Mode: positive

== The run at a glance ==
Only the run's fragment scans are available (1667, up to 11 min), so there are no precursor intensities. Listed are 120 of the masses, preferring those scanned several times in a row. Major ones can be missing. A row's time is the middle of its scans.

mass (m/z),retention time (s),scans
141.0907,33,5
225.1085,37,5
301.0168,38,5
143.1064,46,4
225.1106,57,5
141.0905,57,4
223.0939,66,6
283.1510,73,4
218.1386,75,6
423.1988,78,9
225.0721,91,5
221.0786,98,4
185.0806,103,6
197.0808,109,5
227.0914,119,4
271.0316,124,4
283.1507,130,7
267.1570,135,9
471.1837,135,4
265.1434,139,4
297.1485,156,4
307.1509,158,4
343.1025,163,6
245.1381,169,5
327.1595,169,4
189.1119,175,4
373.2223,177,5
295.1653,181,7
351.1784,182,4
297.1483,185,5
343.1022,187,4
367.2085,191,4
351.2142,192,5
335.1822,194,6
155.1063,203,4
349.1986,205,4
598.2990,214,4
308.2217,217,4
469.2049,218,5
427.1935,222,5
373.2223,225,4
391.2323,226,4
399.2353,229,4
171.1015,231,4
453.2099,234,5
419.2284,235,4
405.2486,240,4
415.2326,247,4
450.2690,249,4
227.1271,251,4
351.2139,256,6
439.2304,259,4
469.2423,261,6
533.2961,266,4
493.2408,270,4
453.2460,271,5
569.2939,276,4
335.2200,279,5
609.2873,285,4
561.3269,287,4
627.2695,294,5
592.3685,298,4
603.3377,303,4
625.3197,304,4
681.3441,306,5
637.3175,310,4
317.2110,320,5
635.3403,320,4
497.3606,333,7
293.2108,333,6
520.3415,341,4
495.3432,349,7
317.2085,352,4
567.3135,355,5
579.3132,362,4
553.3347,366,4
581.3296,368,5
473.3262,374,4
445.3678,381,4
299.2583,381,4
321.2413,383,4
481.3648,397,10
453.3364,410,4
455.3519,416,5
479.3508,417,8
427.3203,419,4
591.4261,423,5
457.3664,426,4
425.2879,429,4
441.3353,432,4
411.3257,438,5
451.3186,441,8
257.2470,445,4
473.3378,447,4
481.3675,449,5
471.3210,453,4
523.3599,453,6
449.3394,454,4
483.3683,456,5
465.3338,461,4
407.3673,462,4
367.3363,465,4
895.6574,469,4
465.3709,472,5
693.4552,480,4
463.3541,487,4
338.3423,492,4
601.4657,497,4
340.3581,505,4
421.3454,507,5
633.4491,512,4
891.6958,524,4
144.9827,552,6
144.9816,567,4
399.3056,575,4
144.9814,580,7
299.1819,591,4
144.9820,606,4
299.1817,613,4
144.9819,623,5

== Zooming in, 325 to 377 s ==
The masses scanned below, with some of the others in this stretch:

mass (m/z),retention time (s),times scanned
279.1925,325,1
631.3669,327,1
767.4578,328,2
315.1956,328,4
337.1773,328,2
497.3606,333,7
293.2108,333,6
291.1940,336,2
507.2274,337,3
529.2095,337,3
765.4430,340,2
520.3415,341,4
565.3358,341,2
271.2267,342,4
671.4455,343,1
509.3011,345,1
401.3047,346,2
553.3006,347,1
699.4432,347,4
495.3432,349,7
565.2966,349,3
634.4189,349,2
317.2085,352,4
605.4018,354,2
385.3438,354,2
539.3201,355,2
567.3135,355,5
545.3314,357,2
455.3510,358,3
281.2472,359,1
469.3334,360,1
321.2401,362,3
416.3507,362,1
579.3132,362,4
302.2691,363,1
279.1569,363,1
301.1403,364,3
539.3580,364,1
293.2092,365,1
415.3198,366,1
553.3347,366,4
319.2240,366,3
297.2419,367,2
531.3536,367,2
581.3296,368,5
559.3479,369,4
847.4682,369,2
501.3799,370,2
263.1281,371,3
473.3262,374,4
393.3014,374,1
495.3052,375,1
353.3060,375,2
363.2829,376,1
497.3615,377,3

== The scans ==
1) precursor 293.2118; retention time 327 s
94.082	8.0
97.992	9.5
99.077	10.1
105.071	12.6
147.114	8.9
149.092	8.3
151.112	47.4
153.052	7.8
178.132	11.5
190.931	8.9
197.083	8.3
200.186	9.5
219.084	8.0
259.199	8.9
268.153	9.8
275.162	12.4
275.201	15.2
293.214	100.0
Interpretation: Candidate ion formulas, none certain: C18H29O3+, score 0.29. Precursor loses H2O to 275.201. Low-mass fragments fit 151.112 C10H15O+.

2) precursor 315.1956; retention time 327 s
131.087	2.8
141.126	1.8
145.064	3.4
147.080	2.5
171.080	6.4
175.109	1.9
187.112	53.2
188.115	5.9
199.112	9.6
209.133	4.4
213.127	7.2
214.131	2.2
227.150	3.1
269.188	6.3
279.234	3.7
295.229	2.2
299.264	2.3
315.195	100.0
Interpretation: [M+H]+ of C20H26O3; a weak lead is CC(C)c1ccc2c(c1)C(=O)CC1C(C)(C(=O)O)CCCC21C or something close to it. This scan alone may not settle the call. Estimated probability 0.54.
Peak assignments:
m/z 315.195 precursor
m/z 213.127 C15H17O+
m/z 199.112 C14H15O+
m/z 187.112 C13H15O+
m/z 171.080 C12H11O+
m/z 147.080 C10H11O+
Chance of each structure for C20H26O3 [M+H]+:
CC(C)c1ccc2c(c1)C(=O)CC1C(C)(C(=O)O)CCCC21C (0.38)
CC(C)c1ccc2c(c1)C(=O)CC1C(C)(OC=O)CCCC21C (0.16)
other (0.46)

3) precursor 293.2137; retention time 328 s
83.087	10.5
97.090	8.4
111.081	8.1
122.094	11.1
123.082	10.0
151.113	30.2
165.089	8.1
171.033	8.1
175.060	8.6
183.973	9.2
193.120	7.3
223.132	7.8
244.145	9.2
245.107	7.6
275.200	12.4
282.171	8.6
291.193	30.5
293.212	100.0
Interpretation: No annotation.

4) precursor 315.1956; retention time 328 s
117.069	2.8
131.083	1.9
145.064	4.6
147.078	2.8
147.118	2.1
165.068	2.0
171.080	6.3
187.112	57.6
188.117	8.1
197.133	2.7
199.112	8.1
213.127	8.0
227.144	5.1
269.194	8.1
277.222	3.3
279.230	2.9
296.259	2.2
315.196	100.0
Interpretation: [M+H]+ of C20H26O3; a weak lead is CC(C)c1ccc2c(c1)C(=O)CC1C(C)(C(=O)O)CCCC21C or something close to it. This scan alone may not settle the call. Estimated probability 0.69.
Peak assignments:
m/z 315.196 precursor
m/z 213.127 C15H17O+
m/z 199.112 C14H15O+
m/z 187.112 C13H15O+
m/z 171.080 C12H11O+
m/z 145.064 C10H9O+
m/z 117.069 C9H9+
Chance of each structure for C20H26O3 [M+H]+:
CC(C)c1ccc2c(c1)C(=O)CC1C(C)(C(=O)O)CCCC21C (0.39)
CC(C)c1ccc2c(c1)C(=O)C(O)C1C(C)(C=O)CCCC21C (0.03)
other (0.58)

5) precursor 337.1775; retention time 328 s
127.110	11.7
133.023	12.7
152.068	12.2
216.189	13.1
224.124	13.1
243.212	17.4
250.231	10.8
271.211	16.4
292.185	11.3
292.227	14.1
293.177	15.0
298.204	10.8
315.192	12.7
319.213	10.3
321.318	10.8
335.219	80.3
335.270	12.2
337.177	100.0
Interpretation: Comes out with scan 2, and together they fit one molecule, C20H26O3, as [M+H]+ there and [M+Na]+ here. That would make the ion C20H26NaO3+.

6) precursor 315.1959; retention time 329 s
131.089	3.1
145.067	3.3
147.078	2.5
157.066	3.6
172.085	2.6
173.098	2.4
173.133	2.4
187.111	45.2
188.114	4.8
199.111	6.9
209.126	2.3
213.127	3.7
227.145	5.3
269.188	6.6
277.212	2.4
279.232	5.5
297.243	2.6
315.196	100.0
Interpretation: [M+H]+ of C20H26O3; a weak lead is CC(C)c1ccc2c(c1)C(=O)CC1C(C)(C(=O)O)CCCC21C or something close to it. This scan alone may not settle the call. Estimated probability 0.60.
Peak assignments:
m/z 315.196 precursor
m/z 269.188 C19H25O+
m/z 213.127 C15H17O+
m/z 199.111 C14H15O+
m/z 187.111 C13H15O+
m/z 173.133 C13H17+
Chance of each structure for C20H26O3 [M+H]+:
CC(C)c1ccc2c(c1)C(=O)CC1C(C)(C(=O)O)CCCC21C (0.39)
CC(C)c1ccc2c(c1)C(=O)CC1C(C)(OC=O)CCCC21C (0.05)
other (0.56)

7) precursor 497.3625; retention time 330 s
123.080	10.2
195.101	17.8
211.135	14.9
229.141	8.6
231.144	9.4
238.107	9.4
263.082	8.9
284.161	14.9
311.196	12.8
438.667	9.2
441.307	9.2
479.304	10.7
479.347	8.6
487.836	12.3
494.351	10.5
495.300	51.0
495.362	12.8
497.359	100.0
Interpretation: Ion formula probably C32H49O4+.

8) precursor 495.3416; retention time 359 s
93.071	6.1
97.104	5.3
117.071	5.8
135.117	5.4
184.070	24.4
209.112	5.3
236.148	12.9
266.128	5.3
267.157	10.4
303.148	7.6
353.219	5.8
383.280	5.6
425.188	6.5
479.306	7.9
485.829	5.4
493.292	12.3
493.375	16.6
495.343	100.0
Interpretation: Low-mass fragments fit 135.117 C10H15+.

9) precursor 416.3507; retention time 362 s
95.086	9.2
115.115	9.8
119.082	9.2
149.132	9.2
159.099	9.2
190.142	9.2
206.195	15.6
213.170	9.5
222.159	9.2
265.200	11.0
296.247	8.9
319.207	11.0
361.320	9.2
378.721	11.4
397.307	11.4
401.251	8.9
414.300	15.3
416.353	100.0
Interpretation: Ion formula probably C27H46NO2+. This scan alone may not settle the call.

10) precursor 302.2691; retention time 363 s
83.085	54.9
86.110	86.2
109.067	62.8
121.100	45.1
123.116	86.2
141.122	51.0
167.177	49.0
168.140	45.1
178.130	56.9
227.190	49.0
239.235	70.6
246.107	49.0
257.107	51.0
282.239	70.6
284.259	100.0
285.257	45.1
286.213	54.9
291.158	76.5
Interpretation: Composition C17H36NO3+; not identified further.

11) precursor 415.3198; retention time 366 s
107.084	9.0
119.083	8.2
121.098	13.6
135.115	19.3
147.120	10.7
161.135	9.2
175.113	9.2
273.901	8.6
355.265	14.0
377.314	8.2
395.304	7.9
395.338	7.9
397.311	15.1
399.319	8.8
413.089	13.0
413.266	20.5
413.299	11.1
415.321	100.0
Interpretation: Ion formula probably C27H43O3+.

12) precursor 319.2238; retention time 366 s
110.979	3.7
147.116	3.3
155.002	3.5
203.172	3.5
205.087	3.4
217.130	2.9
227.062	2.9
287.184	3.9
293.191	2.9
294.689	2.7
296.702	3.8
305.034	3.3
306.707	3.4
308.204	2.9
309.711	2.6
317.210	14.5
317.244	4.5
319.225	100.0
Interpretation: Composition C18H32NaO3+; not identified further. This ion alone may not settle the call.

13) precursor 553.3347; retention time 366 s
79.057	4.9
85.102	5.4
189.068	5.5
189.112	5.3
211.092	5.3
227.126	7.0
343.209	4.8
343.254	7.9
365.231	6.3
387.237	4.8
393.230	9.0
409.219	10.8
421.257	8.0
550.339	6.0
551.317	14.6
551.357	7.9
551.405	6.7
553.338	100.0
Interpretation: Ion formula probably C30H49O9+. This scan alone may not settle the call.

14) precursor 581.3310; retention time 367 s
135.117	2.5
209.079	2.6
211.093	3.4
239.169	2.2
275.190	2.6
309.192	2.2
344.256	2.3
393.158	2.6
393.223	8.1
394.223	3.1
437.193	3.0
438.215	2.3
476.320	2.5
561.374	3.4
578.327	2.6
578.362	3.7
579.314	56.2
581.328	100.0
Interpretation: Ion formula probably C29H50NaO10+. This ion alone may not settle the call.

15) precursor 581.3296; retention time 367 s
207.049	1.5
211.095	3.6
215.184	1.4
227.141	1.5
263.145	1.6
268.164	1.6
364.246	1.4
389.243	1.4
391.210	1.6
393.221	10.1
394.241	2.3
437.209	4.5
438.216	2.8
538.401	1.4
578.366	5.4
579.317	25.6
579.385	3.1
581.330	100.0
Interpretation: Ion formula probably C29H50NaO10+. This ion alone may not settle the call.

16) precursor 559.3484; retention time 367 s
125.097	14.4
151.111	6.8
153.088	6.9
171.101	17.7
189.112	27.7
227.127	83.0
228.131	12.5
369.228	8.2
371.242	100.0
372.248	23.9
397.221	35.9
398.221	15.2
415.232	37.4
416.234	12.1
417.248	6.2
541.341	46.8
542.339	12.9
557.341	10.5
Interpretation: Ion formula probably C29H51O10+.
Peak assignments:
m/z 417.248 C21H37O8+
m/z 415.232 C21H35O8+
m/z 397.221 C21H33O7+
m/z 371.242 C20H35O6+
m/z 369.228 C20H33O6+
m/z 227.127 C12H19O4+
m/z 189.112 C9H17O4+
m/z 171.101 C9H15O3+
m/z 151.111 C10H15O+
m/z 125.097 C8H13O+

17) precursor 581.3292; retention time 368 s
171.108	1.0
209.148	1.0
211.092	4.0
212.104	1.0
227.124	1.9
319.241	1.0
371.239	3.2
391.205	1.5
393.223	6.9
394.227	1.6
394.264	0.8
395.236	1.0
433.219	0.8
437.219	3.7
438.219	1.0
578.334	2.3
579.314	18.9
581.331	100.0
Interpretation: Ion formula probably C29H50NaO10+. This ion alone may not settle the call.

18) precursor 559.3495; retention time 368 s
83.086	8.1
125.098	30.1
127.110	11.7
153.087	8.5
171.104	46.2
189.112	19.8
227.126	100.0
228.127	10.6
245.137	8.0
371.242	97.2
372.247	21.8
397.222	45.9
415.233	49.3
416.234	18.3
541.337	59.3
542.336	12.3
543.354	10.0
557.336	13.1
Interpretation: Ion formula probably C29H51O10+. Estimated probability 0.81.
Peak assignments:
m/z 541.337 C29H49O9+
m/z 415.233 C21H35O8+
m/z 397.222 C21H33O7+
m/z 371.242 C20H35O6+
m/z 189.112 C9H17O4+
m/z 83.086 C6H11+

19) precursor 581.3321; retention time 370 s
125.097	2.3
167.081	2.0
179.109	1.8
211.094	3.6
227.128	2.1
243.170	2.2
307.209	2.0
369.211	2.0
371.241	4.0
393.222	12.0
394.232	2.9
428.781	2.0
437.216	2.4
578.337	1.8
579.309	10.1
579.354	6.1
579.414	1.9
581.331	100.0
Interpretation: Ion formula probably C29H50NaO10+. This ion alone may not settle the call.

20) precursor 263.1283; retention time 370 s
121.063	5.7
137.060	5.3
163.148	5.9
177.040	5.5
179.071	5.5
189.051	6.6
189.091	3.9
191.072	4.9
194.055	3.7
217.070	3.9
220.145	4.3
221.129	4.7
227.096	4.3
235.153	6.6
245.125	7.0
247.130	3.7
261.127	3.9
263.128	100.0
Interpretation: Composition C15H19O4+; not identified further. This scan alone may not settle the call.

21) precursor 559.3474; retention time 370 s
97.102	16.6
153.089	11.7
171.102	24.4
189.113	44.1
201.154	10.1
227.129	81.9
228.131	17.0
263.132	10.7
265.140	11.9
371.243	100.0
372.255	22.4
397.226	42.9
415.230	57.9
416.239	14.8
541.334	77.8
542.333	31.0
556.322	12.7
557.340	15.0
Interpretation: Ion formula probably C29H51O10+. This scan alone may not settle the call.

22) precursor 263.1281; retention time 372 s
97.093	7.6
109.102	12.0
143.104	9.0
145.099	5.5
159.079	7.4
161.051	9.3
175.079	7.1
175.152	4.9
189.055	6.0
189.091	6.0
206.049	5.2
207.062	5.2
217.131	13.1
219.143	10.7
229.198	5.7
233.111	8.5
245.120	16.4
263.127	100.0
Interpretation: Ion C15H19O4+, likely [M+H]+ of C15H18O4; structure open.

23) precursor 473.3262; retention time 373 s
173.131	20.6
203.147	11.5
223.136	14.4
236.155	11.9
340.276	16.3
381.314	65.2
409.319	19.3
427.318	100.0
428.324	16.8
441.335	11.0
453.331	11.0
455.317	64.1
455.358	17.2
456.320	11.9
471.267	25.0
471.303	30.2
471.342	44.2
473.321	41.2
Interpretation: Composition C29H45O5+; not identified further.

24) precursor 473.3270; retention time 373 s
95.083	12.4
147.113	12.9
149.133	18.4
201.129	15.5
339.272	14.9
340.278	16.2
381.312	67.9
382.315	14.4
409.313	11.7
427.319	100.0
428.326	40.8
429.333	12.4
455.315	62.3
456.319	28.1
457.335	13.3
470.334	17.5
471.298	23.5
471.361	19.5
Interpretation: Composition C29H45O5+; not identified further.

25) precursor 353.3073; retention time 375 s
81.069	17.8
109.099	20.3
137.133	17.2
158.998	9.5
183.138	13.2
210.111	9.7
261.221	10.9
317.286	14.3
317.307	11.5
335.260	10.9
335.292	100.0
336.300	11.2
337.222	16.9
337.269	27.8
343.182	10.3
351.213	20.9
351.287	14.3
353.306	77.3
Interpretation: Precursor loses 2 H2O to 317.286.

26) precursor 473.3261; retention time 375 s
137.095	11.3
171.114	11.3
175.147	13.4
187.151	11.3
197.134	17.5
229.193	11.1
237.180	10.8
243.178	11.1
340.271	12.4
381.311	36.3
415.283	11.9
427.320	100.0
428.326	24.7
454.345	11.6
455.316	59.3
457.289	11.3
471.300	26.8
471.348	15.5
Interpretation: Composition C29H45O5+; not identified further.

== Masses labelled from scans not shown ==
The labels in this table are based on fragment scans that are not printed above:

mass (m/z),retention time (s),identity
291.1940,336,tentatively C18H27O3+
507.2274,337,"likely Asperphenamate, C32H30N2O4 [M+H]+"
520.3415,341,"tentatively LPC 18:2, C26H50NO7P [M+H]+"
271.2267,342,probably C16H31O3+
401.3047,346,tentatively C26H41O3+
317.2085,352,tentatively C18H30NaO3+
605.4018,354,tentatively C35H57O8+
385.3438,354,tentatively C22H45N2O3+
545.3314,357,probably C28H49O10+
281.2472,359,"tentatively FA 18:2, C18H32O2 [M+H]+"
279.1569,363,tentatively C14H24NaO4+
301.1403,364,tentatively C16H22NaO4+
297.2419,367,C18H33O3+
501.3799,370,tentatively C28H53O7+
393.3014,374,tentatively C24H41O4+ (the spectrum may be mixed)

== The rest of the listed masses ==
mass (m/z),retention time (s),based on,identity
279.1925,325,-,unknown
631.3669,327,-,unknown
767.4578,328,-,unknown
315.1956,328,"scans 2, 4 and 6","tentatively CC(C)c1ccc2c(c1)C(=O)CC1C(C)(C(=O)O)CCCC21C or an isomer, C20H26O3 [M+H]+"
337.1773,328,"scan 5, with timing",probably [M+Na]+ of the molecule that gives 315.1956 (tentatively CC(C)c1ccc2c(c1)C(=O)CC1C(C)(C(=O)O)CCCC21C or an isomer)
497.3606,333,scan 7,tentatively C32H49O4+
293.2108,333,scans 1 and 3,unknown
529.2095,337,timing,probably [M+Na]+ of the molecule that gives 507.2274 (likely Asperphenamate)
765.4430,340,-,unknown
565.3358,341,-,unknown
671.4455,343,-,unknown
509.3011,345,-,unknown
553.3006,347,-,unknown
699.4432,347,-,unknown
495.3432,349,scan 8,unknown
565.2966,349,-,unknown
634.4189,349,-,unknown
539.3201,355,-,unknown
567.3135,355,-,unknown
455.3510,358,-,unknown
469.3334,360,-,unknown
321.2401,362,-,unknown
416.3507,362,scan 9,tentatively C27H46NO2+
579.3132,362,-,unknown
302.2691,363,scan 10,probably C17H36NO3+
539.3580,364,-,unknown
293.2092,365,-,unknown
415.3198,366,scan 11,tentatively C27H43O3+
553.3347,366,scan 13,tentatively C30H49O9+
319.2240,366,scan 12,probably C18H32NaO3+
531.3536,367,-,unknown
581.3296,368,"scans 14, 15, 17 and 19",tentatively C29H50NaO10+
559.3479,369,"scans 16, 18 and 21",tentatively C29H51O10+
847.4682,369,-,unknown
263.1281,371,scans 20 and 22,probably C15H18O4 [M+H]+
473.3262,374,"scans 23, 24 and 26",probably C29H45O5+
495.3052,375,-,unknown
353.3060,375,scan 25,unknown
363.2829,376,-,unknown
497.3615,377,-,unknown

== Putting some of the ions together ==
- At 328 s, 2 masses probably come from one molecule, tentatively CC(C)c1ccc2c(c1)C(=O)CC1C(C)(C(=O)O)CCCC21C or an isomer (C20H26O3): 315.1956 [M+H]+ and 337.1773 [M+Na]+.
- At 337 s, 2 masses probably come from one molecule, likely Asperphenamate (C32H30N2O4): 507.2274 [M+H]+ and 529.2095 [M+Na]+.